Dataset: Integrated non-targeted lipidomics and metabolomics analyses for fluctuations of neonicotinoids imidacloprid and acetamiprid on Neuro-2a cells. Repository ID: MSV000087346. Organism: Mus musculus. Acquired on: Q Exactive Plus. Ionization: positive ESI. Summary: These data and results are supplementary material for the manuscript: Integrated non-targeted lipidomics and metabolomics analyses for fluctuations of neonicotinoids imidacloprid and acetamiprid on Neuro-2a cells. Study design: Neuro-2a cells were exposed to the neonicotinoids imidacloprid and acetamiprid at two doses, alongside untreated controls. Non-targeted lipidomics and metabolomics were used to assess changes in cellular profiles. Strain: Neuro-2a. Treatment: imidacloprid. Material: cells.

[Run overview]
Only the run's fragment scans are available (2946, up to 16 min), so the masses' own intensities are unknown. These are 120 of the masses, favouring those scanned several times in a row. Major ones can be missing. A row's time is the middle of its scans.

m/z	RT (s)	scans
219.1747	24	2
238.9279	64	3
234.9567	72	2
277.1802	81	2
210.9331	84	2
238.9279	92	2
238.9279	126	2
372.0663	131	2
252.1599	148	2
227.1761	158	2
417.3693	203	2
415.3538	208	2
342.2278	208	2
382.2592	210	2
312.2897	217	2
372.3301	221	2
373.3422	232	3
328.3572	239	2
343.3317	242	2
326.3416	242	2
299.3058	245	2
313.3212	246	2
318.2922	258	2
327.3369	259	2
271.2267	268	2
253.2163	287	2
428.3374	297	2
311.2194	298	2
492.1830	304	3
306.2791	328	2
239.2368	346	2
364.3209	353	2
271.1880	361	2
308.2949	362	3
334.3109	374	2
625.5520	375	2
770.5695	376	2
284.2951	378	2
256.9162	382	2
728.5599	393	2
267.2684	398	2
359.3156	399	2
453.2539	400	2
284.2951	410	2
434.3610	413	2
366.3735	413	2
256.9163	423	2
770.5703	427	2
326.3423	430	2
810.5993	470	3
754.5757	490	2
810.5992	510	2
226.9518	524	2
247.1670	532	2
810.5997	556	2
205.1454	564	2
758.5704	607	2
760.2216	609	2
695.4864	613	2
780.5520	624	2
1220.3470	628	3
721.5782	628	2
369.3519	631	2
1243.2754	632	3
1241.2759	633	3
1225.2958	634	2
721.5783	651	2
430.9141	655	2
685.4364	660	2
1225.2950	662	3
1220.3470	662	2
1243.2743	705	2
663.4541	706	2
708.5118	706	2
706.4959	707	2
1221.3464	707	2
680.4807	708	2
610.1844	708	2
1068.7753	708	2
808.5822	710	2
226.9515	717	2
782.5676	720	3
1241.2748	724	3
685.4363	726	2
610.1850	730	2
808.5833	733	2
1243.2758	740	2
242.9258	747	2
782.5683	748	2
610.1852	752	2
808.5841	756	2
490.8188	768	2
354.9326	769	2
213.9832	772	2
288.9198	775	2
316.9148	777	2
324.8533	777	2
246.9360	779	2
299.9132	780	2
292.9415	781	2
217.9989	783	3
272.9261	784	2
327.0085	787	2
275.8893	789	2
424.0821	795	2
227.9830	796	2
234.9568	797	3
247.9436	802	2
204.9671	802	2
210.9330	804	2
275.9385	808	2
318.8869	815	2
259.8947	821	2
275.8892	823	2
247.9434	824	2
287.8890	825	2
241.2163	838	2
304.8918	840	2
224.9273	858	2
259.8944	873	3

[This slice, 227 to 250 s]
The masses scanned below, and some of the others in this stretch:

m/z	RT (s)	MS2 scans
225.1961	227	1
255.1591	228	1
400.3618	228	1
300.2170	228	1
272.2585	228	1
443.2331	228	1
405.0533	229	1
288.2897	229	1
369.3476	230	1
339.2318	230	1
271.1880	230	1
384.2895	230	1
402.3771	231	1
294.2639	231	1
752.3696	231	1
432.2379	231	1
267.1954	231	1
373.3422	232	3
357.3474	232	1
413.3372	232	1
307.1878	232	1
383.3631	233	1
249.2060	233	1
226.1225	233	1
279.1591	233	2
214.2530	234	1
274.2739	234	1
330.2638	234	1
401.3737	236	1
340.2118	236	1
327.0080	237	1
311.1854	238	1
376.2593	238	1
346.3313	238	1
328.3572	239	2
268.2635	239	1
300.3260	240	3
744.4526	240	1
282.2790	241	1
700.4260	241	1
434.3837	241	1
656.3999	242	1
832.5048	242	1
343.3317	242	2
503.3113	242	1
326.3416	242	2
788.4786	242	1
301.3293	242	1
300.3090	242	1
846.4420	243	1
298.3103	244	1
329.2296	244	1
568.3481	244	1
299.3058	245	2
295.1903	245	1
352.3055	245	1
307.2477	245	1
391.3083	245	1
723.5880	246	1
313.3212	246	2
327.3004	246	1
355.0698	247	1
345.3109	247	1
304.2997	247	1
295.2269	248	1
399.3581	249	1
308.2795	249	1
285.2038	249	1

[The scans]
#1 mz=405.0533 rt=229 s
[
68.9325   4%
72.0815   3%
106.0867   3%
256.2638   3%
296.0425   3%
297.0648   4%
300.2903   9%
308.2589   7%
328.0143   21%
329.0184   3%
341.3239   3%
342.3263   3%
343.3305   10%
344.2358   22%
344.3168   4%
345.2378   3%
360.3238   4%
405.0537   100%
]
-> Fragments with one fitting formula: 106.0867 C4H12NO2+, 72.0815 C4H10N+.

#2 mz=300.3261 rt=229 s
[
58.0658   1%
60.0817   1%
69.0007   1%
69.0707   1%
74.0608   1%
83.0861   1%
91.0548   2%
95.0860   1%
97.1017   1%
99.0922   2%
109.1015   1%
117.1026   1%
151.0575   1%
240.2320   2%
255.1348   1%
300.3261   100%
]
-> Fragments with one fitting formula: 99.0922 C5H11N2+, 97.1017 C7H13+, 95.0860 C7H11+, 91.0548 C7H7+, 83.0861 C6H11+, 74.0608 C3H8NO+, 69.0707 C5H9+, 60.0817 C3H10N+, 58.0658 C3H8N+.

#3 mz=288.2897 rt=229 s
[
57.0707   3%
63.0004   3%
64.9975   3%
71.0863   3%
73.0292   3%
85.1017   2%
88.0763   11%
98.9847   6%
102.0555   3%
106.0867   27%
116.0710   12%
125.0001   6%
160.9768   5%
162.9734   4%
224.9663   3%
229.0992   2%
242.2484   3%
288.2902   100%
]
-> Ion formula C17H38NO2+; adduct and structure open. Estimated probability 0.99.
Peaks: 57.0707 C4H9+; 71.0863 C5H11+; 73.0292 C3H5O2+; 85.1017 C6H13+; 88.0763 C4H10NO+; 106.0867 C4H12NO2+; 242.2484 C15H32NO+; 288.2902 precursor
Structure candidates for C17H34O2 [M+NH4]+, most likely first: 0.26 Methyl hexadecanoate, CCCCCCCCCCCCCCCC(=O)OC; 0.05 FA 17:0, CCCCCCCCCCCCCCCCC(=O)O; 0.69 other

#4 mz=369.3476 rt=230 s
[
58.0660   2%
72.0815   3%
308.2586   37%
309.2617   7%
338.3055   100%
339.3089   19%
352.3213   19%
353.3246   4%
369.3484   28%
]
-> Likely formula C22H44N2O2 ([M+H]+, ion C22H45N2O2+). Estimated probability 0.70.
Peaks: 338.3055 C21H40NO2+; 352.3213 C22H42NO2+; 369.3484 precursor

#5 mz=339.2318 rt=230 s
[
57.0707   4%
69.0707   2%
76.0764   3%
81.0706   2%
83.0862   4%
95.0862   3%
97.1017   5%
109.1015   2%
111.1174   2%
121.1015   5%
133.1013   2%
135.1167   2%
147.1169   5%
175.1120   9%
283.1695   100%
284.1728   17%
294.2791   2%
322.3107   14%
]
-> Ion formula probably C23H31O2+. This scan alone may not settle the call. Estimated probability 0.88.
Peaks: 83.0862 C6H11+; 97.1017 C7H13+; 121.1015 C9H13+; 147.1169 C11H15+; 175.1120 C12H15O+; 283.1695 C19H23O2+

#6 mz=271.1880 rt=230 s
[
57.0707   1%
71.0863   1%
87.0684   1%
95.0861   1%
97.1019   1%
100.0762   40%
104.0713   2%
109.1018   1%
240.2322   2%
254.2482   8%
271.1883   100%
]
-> Ion formula C13H28NaO4+; adduct and structure open. Another ion of the same compound would help confirm this.

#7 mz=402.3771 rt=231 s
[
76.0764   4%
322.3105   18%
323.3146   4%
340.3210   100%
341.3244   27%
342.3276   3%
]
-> Ion formula probably C23H49N2O3+. The selected precursor is its M+1 isotope peak. Estimated probability 0.52.

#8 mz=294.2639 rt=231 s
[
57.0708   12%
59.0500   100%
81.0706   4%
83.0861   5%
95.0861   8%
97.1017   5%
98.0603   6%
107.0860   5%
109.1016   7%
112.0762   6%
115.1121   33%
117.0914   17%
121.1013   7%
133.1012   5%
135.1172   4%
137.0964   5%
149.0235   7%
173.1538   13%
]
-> Likely formula C15H32O4 ([M+NH4]+, ion C15H36NO4+). This scan alone may not settle the call. Estimated probability 0.75.
Peaks: 57.0708 C4H9+; 59.0500 C3H7O+; 81.0706 C6H9+; 83.0861 C6H11+; 95.0861 C7H11+; 97.1017 C7H13+; 107.0860 C8H11+; 109.1016 C8H13+; 115.1121 C7H15O+; 117.0914 C6H13O2+; 121.1013 C9H13+; 133.1012 C10H13+; 135.1172 C10H15+; 137.0964 C9H13O+

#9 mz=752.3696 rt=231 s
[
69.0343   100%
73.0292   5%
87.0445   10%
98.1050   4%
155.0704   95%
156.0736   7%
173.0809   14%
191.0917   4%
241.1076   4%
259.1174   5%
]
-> Likely formula C34H54O17 ([M+NH4]+, ion C34H58NO17+). Estimated probability 0.90.
Peaks: 69.0343 C4H5O+; 73.0292 C3H5O2+; 87.0445 C4H7O2+; 155.0704 C8H11O3+; 173.0809 C8H13O4+; 191.0917 C8H15O5+
Structure candidates for C34H54O17 [M+NH4]+, most likely first: 0.21 CCOC(=O)CC(C)OC(=O)CC(C)OC(=O)CC(C)OC(=O)CC(C)OC(=O)CC(C)OC(=O)CC(C)OC(=O)CC(C)OC(=O)CC(C)O (in silico); 0.79 other

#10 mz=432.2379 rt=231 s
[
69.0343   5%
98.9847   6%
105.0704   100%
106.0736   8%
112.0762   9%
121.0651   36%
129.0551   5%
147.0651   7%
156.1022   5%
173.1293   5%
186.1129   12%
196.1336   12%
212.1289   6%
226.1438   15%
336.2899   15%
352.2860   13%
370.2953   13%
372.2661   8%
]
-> Ion formula probably C24H34NO6+. Estimated probability 0.79.
Peaks: 69.0343 C4H5O+; 105.0704 C8H9+; 112.0762 C6H10NO+; 121.0651 C8H9O+; 129.0551 C6H9O3+; 147.0651 C6H11O4+; 156.1022 C8H14NO2+; 186.1129 C9H16NO3+; 196.1336 C11H18NO2+; 212.1289 C11H18NO3+; 226.1438 C12H20NO3+

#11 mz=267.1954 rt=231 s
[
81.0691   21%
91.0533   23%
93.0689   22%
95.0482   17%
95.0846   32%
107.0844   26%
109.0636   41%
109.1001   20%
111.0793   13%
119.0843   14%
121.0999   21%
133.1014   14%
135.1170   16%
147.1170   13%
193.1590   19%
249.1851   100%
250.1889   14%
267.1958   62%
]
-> Ion formula C16H27O3+; adduct and structure open. This scan alone may not settle the call.

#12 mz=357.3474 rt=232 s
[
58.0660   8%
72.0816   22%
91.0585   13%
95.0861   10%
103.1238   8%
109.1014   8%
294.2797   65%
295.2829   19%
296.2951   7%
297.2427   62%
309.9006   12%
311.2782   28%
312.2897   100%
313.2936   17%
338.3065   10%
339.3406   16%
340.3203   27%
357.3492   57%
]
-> Ion formula probably C21H45N2O2+.

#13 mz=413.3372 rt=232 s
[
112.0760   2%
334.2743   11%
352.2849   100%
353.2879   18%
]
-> Ranked ion formulas (unconfirmed): C23H45N2O4+, score 0.84. Top candidate: [M+H]+ of C23H44N2O4. If C23H45N2O4+: fragments: 352.2849 C21H38NO3+, 334.2743 C21H36NO2+.

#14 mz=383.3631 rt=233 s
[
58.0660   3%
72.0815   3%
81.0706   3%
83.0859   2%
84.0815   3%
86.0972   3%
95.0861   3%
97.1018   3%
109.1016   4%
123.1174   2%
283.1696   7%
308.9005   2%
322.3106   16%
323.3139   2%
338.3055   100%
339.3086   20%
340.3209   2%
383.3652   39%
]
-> Likely formula C23H46N2O2 ([M+H]+, ion C23H47N2O2+). Estimated probability 0.79. Likely class: Fatty Acyls.
Peaks: 322.3106 C21H40NO+; 338.3055 C21H40NO2+; 383.3652 precursor
Structure candidates for C23H46N2O2 [M+H]+, most likely first: 0.44 N-[3-(dimethylamino)propyl]-12-hydroxyoctadec-9-enamide, CCCCCCC(O)CC=CCCCCCCCC(=O)NCCCN(C)C; 0.08 CCCCCCCCC=CCCCCCCCC(=O)N(O)CCCN(C)C; 0.48 other

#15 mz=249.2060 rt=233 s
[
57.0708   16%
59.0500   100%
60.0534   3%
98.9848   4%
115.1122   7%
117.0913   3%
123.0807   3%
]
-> Likely formula C13H28O4 ([M+H]+, ion C13H29O4+). Estimated probability 0.98.
Peaks: 57.0708 C4H9+; 59.0500 C3H7O+; 115.1122 C7H15O+
Structure candidates for C13H28O4 [M+H]+, most likely first: 0.11 Tri(propylene glycol) butyl ether, CCCCOCC(C)OCC(C)OCC(C)O; 0.04 2-[2-(2-butoxypropoxy)propoxy]propan-1-ol, CCCCOC(C)COC(C)COC(C)CO; 0.03 3-[3-(3-butoxypropoxy)propoxy]propan-1-ol, CCCCOCCCOCCCOCCCO; 0.82 other

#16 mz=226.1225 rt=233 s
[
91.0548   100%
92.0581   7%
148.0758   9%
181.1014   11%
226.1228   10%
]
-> Ion formula C15H16NO+; adduct and structure open. Estimated probability 1.00.
Peaks: 91.0548 C7H7+; 148.0758 C9H10NO+; 181.1014 C14H13+; 226.1228 precursor

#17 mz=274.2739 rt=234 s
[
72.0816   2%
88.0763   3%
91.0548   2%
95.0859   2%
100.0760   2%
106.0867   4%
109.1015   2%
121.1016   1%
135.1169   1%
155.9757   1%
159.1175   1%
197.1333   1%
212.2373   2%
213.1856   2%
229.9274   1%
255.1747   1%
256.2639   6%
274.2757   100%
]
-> Ion formula C16H36NO2+; adduct and structure open. Estimated probability 1.00.
Peaks: 95.0859 C7H11+; 109.1015 C8H13+; 121.1016 C9H13+; 135.1169 C10H15+; 212.2373 C14H30N+; 256.2639 C16H34NO+; 274.2757 precursor

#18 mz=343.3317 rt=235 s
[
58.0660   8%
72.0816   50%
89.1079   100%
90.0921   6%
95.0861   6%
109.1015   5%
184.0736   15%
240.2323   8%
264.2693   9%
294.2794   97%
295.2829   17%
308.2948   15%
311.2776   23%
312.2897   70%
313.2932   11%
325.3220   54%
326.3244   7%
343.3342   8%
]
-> Likely formula C20H42N2O2 ([M+H]+, ion C20H43N2O2+). Estimated probability 0.82.
Peaks: 58.0660 C3H8N+; 72.0816 C4H10N+; 89.1079 C4H13N2+; 90.0921 C4H12NO+; 95.0861 C7H11+; 109.1015 C8H13+; 240.2323 C15H30NO+; 264.2693 C18H34N+; 294.2794 C19H36NO+; 308.2948 C20H38NO+; 312.2897 C19H38NO2+; 325.3220 C20H41N2O+; 343.3342 precursor

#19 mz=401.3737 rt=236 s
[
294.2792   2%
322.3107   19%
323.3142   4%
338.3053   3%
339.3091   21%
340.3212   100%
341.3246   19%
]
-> Tentatively CCCCCCC(O)CCCCCCCCCCC(=O)NCCC[N+](C)(C)[O-] or a related isomer (C23H48N2O3, [M+H]+). Estimated probability 0.68.
Peaks: 322.3107 C21H40NO+; 340.3212 C21H42NO2+

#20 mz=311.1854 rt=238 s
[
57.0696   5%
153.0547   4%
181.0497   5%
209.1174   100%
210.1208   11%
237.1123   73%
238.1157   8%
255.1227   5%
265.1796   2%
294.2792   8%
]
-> Likely formula C17H26O5 ([M+H]+, ion C17H27O5+). Estimated probability 0.82.
Peaks: 57.0696 C4H9+; 181.0497 C9H9O4+; 209.1174 C12H17O3+; 237.1123 C13H17O4+; 255.1227 C13H19O5+

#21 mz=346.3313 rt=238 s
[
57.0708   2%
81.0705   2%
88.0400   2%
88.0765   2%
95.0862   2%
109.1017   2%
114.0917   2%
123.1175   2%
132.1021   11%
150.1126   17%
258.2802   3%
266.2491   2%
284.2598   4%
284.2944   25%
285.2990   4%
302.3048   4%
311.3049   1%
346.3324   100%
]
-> Ion formula C20H44NO3+; adduct and structure open. Estimated probability 0.96.
Peaks: 57.0708 C4H9+; 81.0705 C6H9+; 88.0400 C3H6NO2+; 88.0765 C4H10NO+; 95.0862 C7H11+; 109.1017 C8H13+; 114.0917 C6H12NO+; 123.1175 C9H15+; 132.1021 C6H14NO2+; 150.1126 C6H16NO3+; 258.2802 C16H36NO+; 266.2491 C17H32NO+; 284.2598 C17H34NO2+; 346.3324 precursor
Structure candidates, most likely first: 0.48 tris(2-hydroxyethyl)-tetradecylazanium, CCCCCCCCCCCCCC[N+](CCO)(CCO)CCO as [M]+; 0.10 2-[2-(2-hydroxyethoxy)ethyl-tetradecylamino]ethanol, CCCCCCCCCCCCCCN(CCO)CCOCCO as [M+H]+; 0.42 other

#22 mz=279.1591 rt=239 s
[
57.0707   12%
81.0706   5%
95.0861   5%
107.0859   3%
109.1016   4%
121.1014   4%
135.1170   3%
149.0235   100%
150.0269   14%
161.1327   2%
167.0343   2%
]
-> Level 3: C16H22O4 | [M+H]+ | Dibutyl phthalate or isomer | CCCCOC(=O)c1ccccc1C(=O)OCCCC Alternative with the same formula: Diisobutyl phthalate (CC(C)COC(=O)c1ccccc1C(=O)OCC(C)C).
Peaks: 81.0706 C6H9+; 95.0861 C7H11+; 109.1016 C8H13+; 121.1014 C9H13+; 135.1170 C10H15+; 149.0235 C8H5O3+; 161.1327 C12H17+; 167.0343 C8H7O4+

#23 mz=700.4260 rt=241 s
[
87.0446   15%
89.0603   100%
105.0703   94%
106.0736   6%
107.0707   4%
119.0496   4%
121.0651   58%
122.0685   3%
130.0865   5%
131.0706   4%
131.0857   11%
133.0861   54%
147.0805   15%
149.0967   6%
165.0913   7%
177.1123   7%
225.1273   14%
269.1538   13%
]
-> Likely formula C36H58O12 ([M+NH4]+, ion C36H62NO12+). Estimated probability 0.95.
Peaks: 87.0446 C4H7O2+; 89.0603 C4H9O2+; 105.0703 C8H9+; 119.0496 C8H7O+; 121.0651 C8H9O+; 131.0706 C6H11O3+; 131.0857 C10H11+; 133.0861 C6H13O3+; 147.0805 C10H11O+; 149.0967 C10H13O+; 165.0913 C10H13O2+; 177.1123 C8H17O4+; 225.1273 C16H17O+; 269.1538 C18H21O2+

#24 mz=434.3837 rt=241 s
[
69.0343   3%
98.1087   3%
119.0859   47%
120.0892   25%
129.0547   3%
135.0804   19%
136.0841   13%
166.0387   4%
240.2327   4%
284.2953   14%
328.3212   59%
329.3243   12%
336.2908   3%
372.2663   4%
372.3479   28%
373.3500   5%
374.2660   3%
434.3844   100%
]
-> Ion formula probably C24H52NO5+. Estimated probability 0.66.
Peaks: 69.0343 C4H5O+; 119.0859 C9H11+; 129.0547 C6H9O3+; 135.0804 C9H11O+; 284.2953 C18H38NO+; 328.3212 C20H42NO2+; 336.2908 C21H38NO2+; 372.3479 C22H46NO3+; 434.3844 precursor
Structure candidates for C24H51NO5 [M+H]+, most likely first: 0.21 CCCCCCCCCCCCCCN(CCOCCO)CCOCCOCCO (in silico); 0.79 other

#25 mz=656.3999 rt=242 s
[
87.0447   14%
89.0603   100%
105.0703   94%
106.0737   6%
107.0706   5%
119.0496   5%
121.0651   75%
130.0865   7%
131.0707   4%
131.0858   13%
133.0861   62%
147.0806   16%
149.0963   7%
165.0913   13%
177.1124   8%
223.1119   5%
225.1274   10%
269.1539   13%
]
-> Likely formula C34H54O11 ([M+NH4]+, ion C34H58NO11+). Estimated probability 0.97.
Peaks: 87.0447 C4H7O2+; 89.0603 C4H9O2+; 105.0703 C8H9+; 107.0706 C4H11O3+; 119.0496 C8H7O+; 121.0651 C8H9O+; 131.0707 C6H11O3+; 131.0858 C10H11+; 133.0861 C6H13O3+; 147.0806 C10H11O+; 149.0963 C10H13O+; 165.0913 C10H13O2+; 177.1124 C8H17O4+; 223.1119 C16H15O+; 225.1274 C16H17O+; 269.1539 C18H21O2+
Structure candidates for C34H54O11 [M+NH4]+, most likely first: 0.08 CC(c1ccccc1)c1ccc(OCCOCCOCCOCCOCCOCCOCCOCCOCCOCCO)cc1 (in silico); 0.03 CC(c1ccccc1)c1ccccc1OCCOCCOCCOCCOCCOCCOCCOCCOCCOCCO (in silico); 0.89 other

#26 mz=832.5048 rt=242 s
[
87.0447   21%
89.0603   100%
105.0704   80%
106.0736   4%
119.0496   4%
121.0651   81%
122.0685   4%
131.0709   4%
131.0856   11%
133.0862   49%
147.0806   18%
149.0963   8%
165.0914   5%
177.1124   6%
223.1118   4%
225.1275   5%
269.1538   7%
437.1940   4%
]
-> Likely formula C42H70O15 ([M+NH4]+, ion C42H74NO15+). Estimated probability 0.82.
Peaks: 87.0447 C4H7O2+; 89.0603 C4H9O2+; 105.0704 C8H9+; 119.0496 C8H7O+; 121.0651 C8H9O+; 131.0709 C6H11O3+; 131.0856 C10H11+; 133.0862 C6H13O3+; 147.0806 C10H11O+; 149.0963 C10H13O+; 165.0914 C10H13O2+; 177.1124 C8H17O4+; 223.1118 C16H15O+; 225.1275 C16H17O+; 269.1538 C18H21O2+

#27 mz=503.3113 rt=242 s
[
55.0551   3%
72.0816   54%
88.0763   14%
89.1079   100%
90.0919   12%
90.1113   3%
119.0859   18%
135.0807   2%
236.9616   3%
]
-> Fragments with one fitting formula: 119.0859 C9H11+, 90.0919 C4H12NO+, 89.1079 C4H13N2+, 88.0763 C4H10NO+, 72.0816 C4H10N+. Ranked ion formulas (unconfirmed): C28H43N2O6+, score 0.48.

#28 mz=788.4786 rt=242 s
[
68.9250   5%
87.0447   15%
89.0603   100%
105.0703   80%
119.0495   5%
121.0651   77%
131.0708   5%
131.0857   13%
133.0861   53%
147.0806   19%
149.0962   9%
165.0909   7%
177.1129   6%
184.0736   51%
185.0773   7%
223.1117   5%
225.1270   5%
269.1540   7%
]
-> Fragments with one fitting formula: 133.0861 C6H13O3+, 131.0857 C10H11+, 121.0651 C8H9O+, 105.0703 C8H9+, 89.0603 C4H9O2+, 87.0447 C4H7O2+.

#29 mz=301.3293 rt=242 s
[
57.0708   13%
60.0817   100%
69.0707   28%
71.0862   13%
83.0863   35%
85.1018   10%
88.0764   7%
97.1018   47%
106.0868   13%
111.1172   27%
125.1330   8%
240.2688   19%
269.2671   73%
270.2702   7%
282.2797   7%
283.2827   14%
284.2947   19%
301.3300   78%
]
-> Fragments with one fitting formula: 97.1018 C7H13+, 88.0764 C4H10NO+, 85.1018 C6H13+, 83.0863 C6H11+, 71.0862 C5H11+, 69.0707 C5H9+, 60.0817 C3H10N+.

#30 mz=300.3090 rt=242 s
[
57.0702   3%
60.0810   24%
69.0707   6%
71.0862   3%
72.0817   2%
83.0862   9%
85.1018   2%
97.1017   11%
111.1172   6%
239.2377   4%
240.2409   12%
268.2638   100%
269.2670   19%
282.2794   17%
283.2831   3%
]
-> Ion formula probably C18H39N2O+. The selected precursor is its M+1 isotope peak. Estimated probability 0.81.

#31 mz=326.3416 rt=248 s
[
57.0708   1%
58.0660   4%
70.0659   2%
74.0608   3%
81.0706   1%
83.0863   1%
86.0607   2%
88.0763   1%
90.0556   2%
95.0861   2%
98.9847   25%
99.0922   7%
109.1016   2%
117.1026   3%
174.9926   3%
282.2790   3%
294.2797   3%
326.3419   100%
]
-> Ion formula C21H44NO+; adduct and structure open. This scan alone may not settle the call.

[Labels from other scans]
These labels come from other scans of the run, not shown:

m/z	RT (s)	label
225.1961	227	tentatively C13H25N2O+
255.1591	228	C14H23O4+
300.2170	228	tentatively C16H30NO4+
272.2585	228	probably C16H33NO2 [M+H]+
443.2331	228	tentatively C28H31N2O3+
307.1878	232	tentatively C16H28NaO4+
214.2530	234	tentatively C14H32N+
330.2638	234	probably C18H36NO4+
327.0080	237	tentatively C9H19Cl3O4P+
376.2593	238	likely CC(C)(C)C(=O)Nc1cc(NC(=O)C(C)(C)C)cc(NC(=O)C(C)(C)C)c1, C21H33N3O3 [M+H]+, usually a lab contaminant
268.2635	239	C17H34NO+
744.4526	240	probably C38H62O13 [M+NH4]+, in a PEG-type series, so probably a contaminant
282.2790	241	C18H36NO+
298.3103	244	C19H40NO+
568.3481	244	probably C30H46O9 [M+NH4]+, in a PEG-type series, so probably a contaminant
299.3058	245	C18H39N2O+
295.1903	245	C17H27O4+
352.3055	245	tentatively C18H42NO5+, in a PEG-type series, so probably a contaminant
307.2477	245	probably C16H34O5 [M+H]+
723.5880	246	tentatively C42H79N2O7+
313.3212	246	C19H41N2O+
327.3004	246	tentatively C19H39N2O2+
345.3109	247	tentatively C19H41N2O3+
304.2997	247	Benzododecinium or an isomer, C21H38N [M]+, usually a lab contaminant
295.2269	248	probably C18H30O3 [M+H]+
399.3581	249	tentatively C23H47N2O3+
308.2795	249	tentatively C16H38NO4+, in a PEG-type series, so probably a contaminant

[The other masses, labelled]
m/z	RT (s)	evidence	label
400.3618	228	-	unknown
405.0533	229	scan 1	unknown
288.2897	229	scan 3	C17H38NO2+
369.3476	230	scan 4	probably C22H44N2O2 [M+H]+
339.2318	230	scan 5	tentatively C23H31O2+
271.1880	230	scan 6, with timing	probably [M+Na]+ of the molecule that gives 249.2060 (C13H28O4)
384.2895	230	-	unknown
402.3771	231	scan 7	perhaps an isotope peak of C23H49N2O3+
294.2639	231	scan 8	probably C15H32O4 [M+NH4]+
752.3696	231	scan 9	probably C34H54O17 [M+NH4]+
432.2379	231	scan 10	tentatively C24H34NO6+
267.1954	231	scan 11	probably C16H27O3+
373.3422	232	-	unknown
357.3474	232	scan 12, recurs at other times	tentatively C21H45N2O2+ (perhaps background, or a peak's tail)
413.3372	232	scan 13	unknown
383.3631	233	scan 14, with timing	probably [M+H-H2O]+ of the molecule that gives 401.3737 (tentatively CCCCCCC(O)CCCCCCCCCCC(=O)NCCC[N+](C)(C)[O-] or an isomer)
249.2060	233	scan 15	probably C13H28O4 [M+H]+
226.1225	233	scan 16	C15H16NO+
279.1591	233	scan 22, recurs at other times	tentatively Dibutyl phthalate or an isomer, C16H22O4 [M+H]+, usually a lab contaminant (perhaps background, or a peak's tail)
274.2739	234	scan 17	C16H36NO2+
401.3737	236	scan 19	tentatively CCCCCCC(O)CCCCCCCCCCC(=O)NCCC[N+](C)(C)[O-] or an isomer, C23H48N2O3 [M+H]+
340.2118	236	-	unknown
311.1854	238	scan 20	probably C17H26O5 [M+H]+
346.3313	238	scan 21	C20H44NO3+
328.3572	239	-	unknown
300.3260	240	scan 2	unknown
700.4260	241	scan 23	probably C36H58O12 [M+NH4]+, in a PEG-type series, so probably a contaminant
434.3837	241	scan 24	tentatively C24H52NO5+
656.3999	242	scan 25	probably C34H54O11 [M+NH4]+, in a PEG-type series, so probably a contaminant
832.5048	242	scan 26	probably C42H70O15 [M+NH4]+, in a PEG-type series, so probably a contaminant
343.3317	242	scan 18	probably C20H42N2O2 [M+H]+
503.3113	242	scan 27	unknown
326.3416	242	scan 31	probably C21H44NO+
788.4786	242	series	probably an ethoxylated polymer, one of a series 44.026 Da apart in neutral mass
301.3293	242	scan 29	unknown
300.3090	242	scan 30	perhaps an isotope peak of C18H39N2O+
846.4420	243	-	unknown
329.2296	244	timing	probably [M+Na]+ of the molecule that gives 307.2477 (C16H34O5)
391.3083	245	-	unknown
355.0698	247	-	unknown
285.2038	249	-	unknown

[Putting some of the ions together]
- At 233 s, 2 masses probably come from one molecule, C13H28O4: 249.2060 [M+H]+ and 271.1880 [M+Na]+.
- At 236 s, 2 masses probably come from one molecule, tentatively CCCCCCC(O)CCCCCCCCCCC(=O)NCCC[N+](C)(C)[O-] or an isomer (C23H48N2O3): 401.3737 [M+H]+ and 383.3631 [M+H-H2O]+.
- At 245 s, 2 masses probably come from one molecule, C16H34O5: 307.2477 [M+H]+ and 329.2296 [M+Na]+.